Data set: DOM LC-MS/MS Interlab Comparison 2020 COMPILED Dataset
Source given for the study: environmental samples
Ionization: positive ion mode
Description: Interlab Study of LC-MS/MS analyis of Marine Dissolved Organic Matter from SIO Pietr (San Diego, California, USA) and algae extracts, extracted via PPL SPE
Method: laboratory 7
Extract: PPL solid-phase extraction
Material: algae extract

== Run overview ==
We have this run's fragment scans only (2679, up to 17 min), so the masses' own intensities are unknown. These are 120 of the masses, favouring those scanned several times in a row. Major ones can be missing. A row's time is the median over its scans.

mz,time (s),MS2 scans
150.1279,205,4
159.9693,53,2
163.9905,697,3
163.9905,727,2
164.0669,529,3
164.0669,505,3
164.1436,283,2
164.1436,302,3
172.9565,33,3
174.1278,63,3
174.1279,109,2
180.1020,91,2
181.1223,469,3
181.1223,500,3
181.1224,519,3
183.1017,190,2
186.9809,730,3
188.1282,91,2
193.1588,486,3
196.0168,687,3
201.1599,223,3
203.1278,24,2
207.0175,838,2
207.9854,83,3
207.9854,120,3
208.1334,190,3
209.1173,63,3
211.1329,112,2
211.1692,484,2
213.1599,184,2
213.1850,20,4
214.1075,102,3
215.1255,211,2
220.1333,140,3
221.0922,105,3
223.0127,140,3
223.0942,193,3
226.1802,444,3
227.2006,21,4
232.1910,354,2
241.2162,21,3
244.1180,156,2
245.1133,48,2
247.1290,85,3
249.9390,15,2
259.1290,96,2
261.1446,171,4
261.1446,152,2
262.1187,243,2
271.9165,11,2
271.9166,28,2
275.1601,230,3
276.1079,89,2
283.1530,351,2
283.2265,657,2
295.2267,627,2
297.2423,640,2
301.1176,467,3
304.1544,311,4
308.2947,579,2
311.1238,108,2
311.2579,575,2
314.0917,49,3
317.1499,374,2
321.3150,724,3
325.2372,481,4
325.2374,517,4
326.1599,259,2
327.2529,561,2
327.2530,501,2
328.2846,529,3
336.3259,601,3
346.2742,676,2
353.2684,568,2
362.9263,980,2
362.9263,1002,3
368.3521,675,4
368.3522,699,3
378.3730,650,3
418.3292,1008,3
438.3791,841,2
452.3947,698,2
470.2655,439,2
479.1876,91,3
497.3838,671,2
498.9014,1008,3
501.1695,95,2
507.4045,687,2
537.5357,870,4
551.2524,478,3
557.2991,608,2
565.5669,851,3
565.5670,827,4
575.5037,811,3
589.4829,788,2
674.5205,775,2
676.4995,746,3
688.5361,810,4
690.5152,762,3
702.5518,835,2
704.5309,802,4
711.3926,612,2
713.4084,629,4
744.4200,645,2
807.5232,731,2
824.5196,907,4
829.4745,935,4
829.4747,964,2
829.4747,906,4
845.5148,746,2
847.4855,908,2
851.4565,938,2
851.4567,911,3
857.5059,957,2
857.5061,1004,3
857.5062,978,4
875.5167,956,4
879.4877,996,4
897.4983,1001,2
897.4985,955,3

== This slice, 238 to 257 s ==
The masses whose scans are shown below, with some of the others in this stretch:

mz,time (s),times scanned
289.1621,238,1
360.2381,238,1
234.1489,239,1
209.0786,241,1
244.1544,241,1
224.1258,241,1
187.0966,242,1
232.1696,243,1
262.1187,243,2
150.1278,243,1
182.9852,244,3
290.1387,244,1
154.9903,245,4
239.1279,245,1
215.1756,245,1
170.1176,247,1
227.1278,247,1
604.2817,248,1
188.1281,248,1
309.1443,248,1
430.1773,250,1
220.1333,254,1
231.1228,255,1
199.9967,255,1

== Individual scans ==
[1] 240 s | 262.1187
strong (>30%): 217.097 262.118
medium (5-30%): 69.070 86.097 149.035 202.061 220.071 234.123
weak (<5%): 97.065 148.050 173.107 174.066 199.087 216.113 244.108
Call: [M+H]+ of C13H15N3O3, probably Imazapyr, CC(C)C1(C)NC(c2ncccc2C(=O)O)=NC1=O. Estimated probability 0.86. Likely class: Carboxylic acids and derivatives.
Possible structures for C13H15N3O3 [M+H]+ (probability):
Imazapyr, CC(C)C1(C)NC(c2ncccc2C(=O)O)=NC1=O, p=0.86
none of these, p=0.14
Fragment ions:
69.070 C5H9+
86.097 C5H12N+
148.050 C7H6N3O+
149.035 C7H5N2O2+
173.107 C11H13N2+ (C2H3NO3 lost)
199.087 C12H11N2O+ (CH5NO2 lost)
202.061 C10H8N3O2+ (C3H8O lost)
216.113 C12H14N3O+ (CH2O2 lost)
217.097 C12H13N2O2+ (CH3NO lost)
220.071 C10H10N3O3+ (C3H6 lost)
234.123 C12H16N3O2+ (CO lost)
262.118 C13H16N3O3+ (precursor)

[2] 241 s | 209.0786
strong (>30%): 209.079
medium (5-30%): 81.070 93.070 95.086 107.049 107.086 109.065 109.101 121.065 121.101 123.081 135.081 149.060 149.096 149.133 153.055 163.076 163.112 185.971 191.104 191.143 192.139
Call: Ion C9H14NaO4+, likely [M+Na]+ of C9H14O4; structure open. Another ion of the same compound would help confirm this. Estimated probability 0.84.
Fragment ions:
81.070 C6H9+
93.070 C7H9+
95.086 C7H11+
107.049 C7H7O+
107.086 C8H11+
109.065 C7H9O+
121.065 C8H9O+
123.081 C8H11O+ (CH3NaO3 lost)
135.081 C9H11O+
149.060 C9H9O2+
153.055 C8H9O3+
209.079 C9H14NaO4+ (precursor)

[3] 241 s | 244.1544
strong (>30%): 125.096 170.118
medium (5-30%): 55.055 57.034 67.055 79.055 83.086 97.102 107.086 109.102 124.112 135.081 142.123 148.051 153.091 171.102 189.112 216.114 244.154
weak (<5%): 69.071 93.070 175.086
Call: Composition C12H22NO4+; not identified further. Estimated probability 1.00.
Fragment ions:
55.055 C4H7+
57.034 C3H5O+
67.055 C5H7+
69.071 C5H9+
79.055 C6H7+
83.086 C6H11+
93.070 C7H9+
97.102 C7H13+
107.086 C8H11+
109.102 C8H13+
124.112 C8H14N+
125.096 C8H13O+
135.081 C9H11O+
142.123 C8H16NO+
153.091 C9H13O2+ (C3H9NO2 lost)
170.118 C9H16NO2+ (C3H6O2 lost)
171.102 C9H15O3+ (C3H7NO lost)
189.112 C9H17O4+ (C3H5N lost)
244.154 C12H22NO4+ (precursor)

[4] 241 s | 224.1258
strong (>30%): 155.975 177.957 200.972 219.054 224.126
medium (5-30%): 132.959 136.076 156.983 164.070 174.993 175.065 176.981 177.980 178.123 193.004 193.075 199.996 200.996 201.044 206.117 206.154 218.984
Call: Tentative composition C10H19NNaO3+. Another ion of the same compound would help confirm this. Much of the strong signal is not assigned to this ion.

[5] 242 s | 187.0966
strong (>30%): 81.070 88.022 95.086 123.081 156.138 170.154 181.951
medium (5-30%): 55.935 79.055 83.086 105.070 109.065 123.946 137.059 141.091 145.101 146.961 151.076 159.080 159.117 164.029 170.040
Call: Appears at about the same time as scan 2, and the two masses fit one molecule, C9H14O4, as [M+Na]+ there and [M+H]+ here. Without that clue: Mass differences fit 2 H2O to 151.076, CH2O2 to 141.091, CH2O2 + H2O to 123.081. By mass alone: 141.091 C8H13O2+, 123.081 C8H11O+, 109.065 C7H9O+, 95.086 C7H11+, 83.086 C6H11+, 81.070 C6H9+, 79.055 C6H7+. No formula scored well. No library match.

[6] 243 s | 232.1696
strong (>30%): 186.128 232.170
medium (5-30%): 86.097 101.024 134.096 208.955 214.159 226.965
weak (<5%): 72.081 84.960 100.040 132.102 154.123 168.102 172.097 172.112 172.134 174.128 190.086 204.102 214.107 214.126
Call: Ion C15H22NO+, likely [M+H]+ of C15H21NO; structure open. Estimated probability 0.79.
Fragment ions:
72.081 C4H10N+
86.097 C5H12N+
134.096 C9H12N+ (C6H10O lost)
172.112 C12H14N+ (C3H8O lost)
174.128 C12H16N+ (C3H6O lost)
186.128 C13H16N+ (C2H6O lost)
214.159 C15H20N+ (H2O lost)
232.170 C15H22NO+ (precursor)

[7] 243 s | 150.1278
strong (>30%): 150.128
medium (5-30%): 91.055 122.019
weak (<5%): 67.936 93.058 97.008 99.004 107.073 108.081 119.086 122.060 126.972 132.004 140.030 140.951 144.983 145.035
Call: Composition C10H16N+; not identified further.

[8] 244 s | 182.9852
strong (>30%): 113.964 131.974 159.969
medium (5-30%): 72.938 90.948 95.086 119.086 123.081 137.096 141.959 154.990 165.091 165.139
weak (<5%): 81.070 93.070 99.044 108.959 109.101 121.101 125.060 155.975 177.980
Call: Likely iron adduct ion: FeC5H7N2O2+. A better scan would help confirm this. Estimated probability 0.92.

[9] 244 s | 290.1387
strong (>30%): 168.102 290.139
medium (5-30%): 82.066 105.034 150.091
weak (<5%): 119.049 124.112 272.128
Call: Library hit: Benzoylecgonine; C16H19NO4; [M+H]+; CN1C2CCC1C(C(=O)O)C(OC(=O)c1ccccc1)C2. Compound class: Benzenoids / Benzene and substituted derivatives.
Fragment ions:
82.066 C5H8N+
105.034 C7H5O+ benzoyl
119.049 C8H7O+
124.112 C8H14N+
150.091 C9H12NO+
168.102 C9H14NO2+
272.128 C16H18NO3+ (H2O lost)
290.139 C16H20NO4+ (precursor)

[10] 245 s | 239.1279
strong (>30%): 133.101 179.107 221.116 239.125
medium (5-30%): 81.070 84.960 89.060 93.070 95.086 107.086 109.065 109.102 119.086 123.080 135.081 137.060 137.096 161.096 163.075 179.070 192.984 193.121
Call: Mass differences fit C2H4O2 to 179.107, C5H8O4 to 107.086, C6H10O4 to 93.070. By mass alone: 161.096 C11H13O+, 137.060 C8H9O2+, 135.081 C9H11O+, 133.101 C10H13+, 119.086 C9H11+, 109.102 C8H13+, 109.065 C7H9O+, 107.086 C8H11+, 95.086 C7H11+, 93.070 C7H9+, 89.060 C4H9O2+, 81.070 C6H9+. No formula scored well. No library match.

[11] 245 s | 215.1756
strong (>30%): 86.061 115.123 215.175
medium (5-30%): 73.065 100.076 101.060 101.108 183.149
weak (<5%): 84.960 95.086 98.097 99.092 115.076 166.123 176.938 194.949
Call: Ion C11H23N2O2+, likely [M+H]+ of C11H22N2O2; structure open. Estimated probability 0.89.
Fragment ions:
73.065 C4H9O+
86.061 C4H8NO+
99.092 C5H11N2+
100.076 C5H10NO+
101.060 C5H9O2+
101.108 C5H13N2+
115.076 C6H11O2+
115.123 C6H15N2+
166.123 C10H16NO+
183.149 C10H19N2O+ (CH4O lost)
215.175 C11H23N2O2+ (precursor)

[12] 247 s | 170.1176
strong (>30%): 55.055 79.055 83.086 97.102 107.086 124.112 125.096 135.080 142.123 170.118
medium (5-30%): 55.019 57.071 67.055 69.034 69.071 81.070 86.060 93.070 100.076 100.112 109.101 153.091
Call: Composition C9H16NO2+; not identified further. Estimated probability 1.00.
Fragment ions:
55.019 C3H3O+
55.055 C4H7+
57.071 C4H9+
67.055 C5H7+
69.034 C4H5O+
69.071 C5H9+
79.055 C6H7+ (C3H9NO2 lost)
81.070 C6H9+ (C3H7NO2 lost)
83.086 C6H11+ (C3H5NO2 lost)
86.060 C4H8NO+ (C5H8O lost)
93.070 C7H9+ (C2H7NO2 lost)
97.102 C7H13+ (C2H3NO2 lost)
100.076 C5H10NO+ (C4H6O lost)
100.112 C6H14N+ (C3H2O2 lost)
107.086 C8H11+ (CH5NO2 lost)
109.101 C8H13+ (CH3NO2 lost)
124.112 C8H14N+ (CH2O2 lost)
125.096 C8H13O+ (CH3NO lost)
135.080 C9H11O+ (H2O + NH3 lost)
142.123 C8H16NO+ (CO lost)
153.091 C9H13O2+ (NH3 lost)
170.118 C9H16NO2+ (precursor)

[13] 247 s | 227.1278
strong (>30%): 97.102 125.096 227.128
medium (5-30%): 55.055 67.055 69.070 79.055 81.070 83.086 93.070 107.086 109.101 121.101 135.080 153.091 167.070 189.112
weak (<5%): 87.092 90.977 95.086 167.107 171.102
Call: Composition C12H19O4+; not identified further. Estimated probability 1.00.
Fragment ions:
55.055 C4H7+
67.055 C5H7+
69.070 C5H9+
79.055 C6H7+
81.070 C6H9+
83.086 C6H11+
93.070 C7H9+
95.086 C7H11+
97.102 C7H13+
107.086 C8H11+
109.101 C8H13+
121.101 C9H13+
125.096 C8H13O+
135.080 C9H11O+ (C3H8O3 lost)
153.091 C9H13O2+ (C3H6O2 lost)
167.070 C9H11O3+ (C3H8O lost)
167.107 C10H15O2+ (C2H4O2 lost)
171.102 C9H15O3+ (C3H4O lost)
189.112 C9H17O4+ (C3H2 lost)
227.128 C12H19O4+ (precursor)

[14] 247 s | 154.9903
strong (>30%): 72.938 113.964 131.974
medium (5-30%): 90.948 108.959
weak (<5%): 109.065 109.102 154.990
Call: Likely inorganic or metal-containing ion. Estimated probability 0.80.

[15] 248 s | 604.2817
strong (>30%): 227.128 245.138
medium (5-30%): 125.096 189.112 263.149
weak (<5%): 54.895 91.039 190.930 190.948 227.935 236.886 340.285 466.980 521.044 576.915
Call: Ion C24H46NO16+, likely [M+NH4]+ of C24H42O16; structure open. Estimated probability 0.96.
Fragment ions:
91.039 C3H7O3+
125.096 C8H13O+
189.112 C9H17O4+
227.128 C12H19O4+
245.138 C12H21O5+
263.149 C12H23O6+
340.285 C20H38NO3+

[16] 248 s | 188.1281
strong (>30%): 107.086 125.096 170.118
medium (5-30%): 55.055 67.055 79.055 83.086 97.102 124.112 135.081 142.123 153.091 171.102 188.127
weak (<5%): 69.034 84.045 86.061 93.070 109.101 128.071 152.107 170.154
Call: [M+H]+ of C9H17NO3; best candidate, uncertain: 9-amino-9-oxononanoic acid, NC(=O)CCCCCCCC(=O)O. Estimated probability 0.52. Likely class: Fatty Acyls.
Possible structures for C9H17NO3 [M+H]+ (probability):
9-amino-9-oxononanoic acid, NC(=O)CCCCCCCC(=O)O, p=0.52
8-amino-7-oxononanoic acid, CC(N)C(=O)CCCCCC(=O)O, p=0.07
8-amino-2-methyl-8-oxooctanoic acid, CC(CCCCCC(N)=O)C(=O)O, p=0.05
none of these, p=0.36
Fragment ions:
55.055 C4H7+
67.055 C5H7+
79.055 C6H7+
83.086 C6H11+
84.045 C4H6NO+
86.061 C4H8NO+
93.070 C7H9+
97.102 C7H13+ (C2H5NO3 lost)
107.086 C8H11+
109.101 C8H13+ (CH5NO3 lost)
124.112 C8H14N+ (CH2O2 + H2O lost)
125.096 C8H13O+ (CH5NO2 lost)
135.081 C9H11O+ (2 H2O + NH3 lost)
142.123 C8H16NO+ (CH2O2 lost)
153.091 C9H13O2+ (H2O + NH3 lost)
170.118 C9H16NO2+ (H2O lost)
171.102 C9H15O3+ (NH3 lost)
188.127 C9H18NO3+ (precursor)

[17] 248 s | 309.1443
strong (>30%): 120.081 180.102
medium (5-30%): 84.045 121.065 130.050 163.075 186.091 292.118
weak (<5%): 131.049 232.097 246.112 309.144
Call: Ion C15H21N2O5+, likely [M+H]+ of C15H20N2O5; structure open. Estimated probability 1.00. Likely class: Carboxylic acids and derivatives.
Possible structures for C15H20N2O5 [M+H]+ (probability):
COC(=O)C(Cc1ccccc1)NC(=O)CCC(N)C(=O)O (in silico), p=0.23
none of these, p=0.77
Fragment ions:
84.045 C4H6NO+
120.081 C8H10N+
121.065 C8H9O+
130.050 C5H8NO3+
163.075 C10H11O2+
180.102 C10H14NO2+
186.091 C12H12NO+
309.144 C15H21N2O5+ (precursor)

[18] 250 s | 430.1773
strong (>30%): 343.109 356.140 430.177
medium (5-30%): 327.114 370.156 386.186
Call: Tentative composition C20H29N3NaO4S+. Another ion of the same compound would help confirm this. Estimated probability 0.78.
Fragment ions:
327.114 C16H20N2NaO2S+
343.109 C16H20N2NaO3S+ (C4H9NO lost)
356.140 C17H23N3NaO2S+ (C3H6O2 lost)
370.156 C18H25N3NaO2S+ (C2H4O2 lost)
430.177 C20H29N3NaO4S+ (precursor)

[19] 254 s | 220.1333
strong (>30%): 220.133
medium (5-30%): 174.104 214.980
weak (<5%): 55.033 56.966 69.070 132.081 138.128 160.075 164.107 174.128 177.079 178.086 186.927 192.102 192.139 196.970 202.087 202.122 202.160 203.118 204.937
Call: Tentative composition C13H18NO2+.

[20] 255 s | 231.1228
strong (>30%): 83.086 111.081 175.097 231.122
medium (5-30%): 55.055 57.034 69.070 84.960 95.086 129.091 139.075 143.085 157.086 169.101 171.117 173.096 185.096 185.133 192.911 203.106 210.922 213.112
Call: Composition C11H19O5+; not identified further. Estimated probability 0.99.
Possible structures for C11H18O5 [M+H]+ (probability):
8-(oxiran-2-ylmethoxy)-8-oxooctanoic acid, O=C(O)CCCCCCC(=O)OCC1CO1, p=0.13
none of these, p=0.87
Fragment ions:
55.055 C4H7+
57.034 C3H5O+
69.070 C5H9+
83.086 C6H11+
95.086 C7H11+
111.081 C7H11O+
129.091 C7H13O2+
139.075 C8H11O2+ (C3H8O3 lost)
157.086 C8H13O3+ (C3H6O2 lost)
175.097 C8H15O4+ (C3H4O lost)
213.112 C11H17O4+ (H2O lost)
231.122 C11H19O5+ (precursor)

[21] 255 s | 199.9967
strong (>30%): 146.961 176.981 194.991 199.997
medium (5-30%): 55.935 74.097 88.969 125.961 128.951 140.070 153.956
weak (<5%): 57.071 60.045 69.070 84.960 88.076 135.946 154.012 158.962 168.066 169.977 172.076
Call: Likely iron adduct ion: FeC2H9N4O2Na+. Estimated probability 0.95.

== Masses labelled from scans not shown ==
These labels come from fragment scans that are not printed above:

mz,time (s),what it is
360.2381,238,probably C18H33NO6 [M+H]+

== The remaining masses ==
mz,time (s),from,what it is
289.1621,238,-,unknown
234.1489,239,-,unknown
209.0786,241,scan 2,probably C9H14O4 [M+Na]+
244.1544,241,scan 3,C12H22NO4+
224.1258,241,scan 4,tentatively C10H19NNaO3+ (the spectrum may be mixed)
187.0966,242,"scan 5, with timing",probably [M+H]+ of the molecule that gives 209.0786 (C9H14O4)
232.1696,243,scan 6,probably C15H21NO [M+H]+
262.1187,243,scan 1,"likely Imazapyr, C13H15N3O3 [M+H]+"
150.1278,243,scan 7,probably C10H16N+
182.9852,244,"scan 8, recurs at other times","probably an iron adduct ion (perhaps background, or a peak's tail)"
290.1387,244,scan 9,"putatively Benzoylecgonine, C16H19NO4 [M+H]+"
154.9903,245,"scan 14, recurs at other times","probably an inorganic or metal-containing ion (perhaps background, or a peak's tail)"
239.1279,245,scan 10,unknown
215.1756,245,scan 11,probably C11H22N2O2 [M+H]+
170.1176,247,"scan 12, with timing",probably [M+H-H2O]+ of the molecule that gives 188.1281 (tentatively 9-amino-9-oxononanoic acid)
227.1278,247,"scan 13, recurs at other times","C12H19O4+ (perhaps background, or a peak's tail)"
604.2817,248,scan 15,probably C24H42O16 [M+NH4]+
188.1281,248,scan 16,"tentatively 9-amino-9-oxononanoic acid, C9H17NO3 [M+H]+"
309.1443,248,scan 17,probably C15H20N2O5 [M+H]+
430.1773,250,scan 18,tentatively C20H29N3NaO4S+
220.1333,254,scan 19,tentatively C13H18NO2+
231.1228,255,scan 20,C11H19O5+
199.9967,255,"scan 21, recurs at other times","probably an iron adduct ion (perhaps background, or a peak's tail)"

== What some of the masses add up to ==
- At 241 s, 2 masses probably come from one molecule, C9H14O4: 209.0786 [M+Na]+ and 187.0966 [M+H]+.
- At 248 s, 2 masses probably come from one molecule, tentatively 9-amino-9-oxononanoic acid (C9H17NO3): 188.1281 [M+H]+ and 170.1176 [M+H-H2O]+.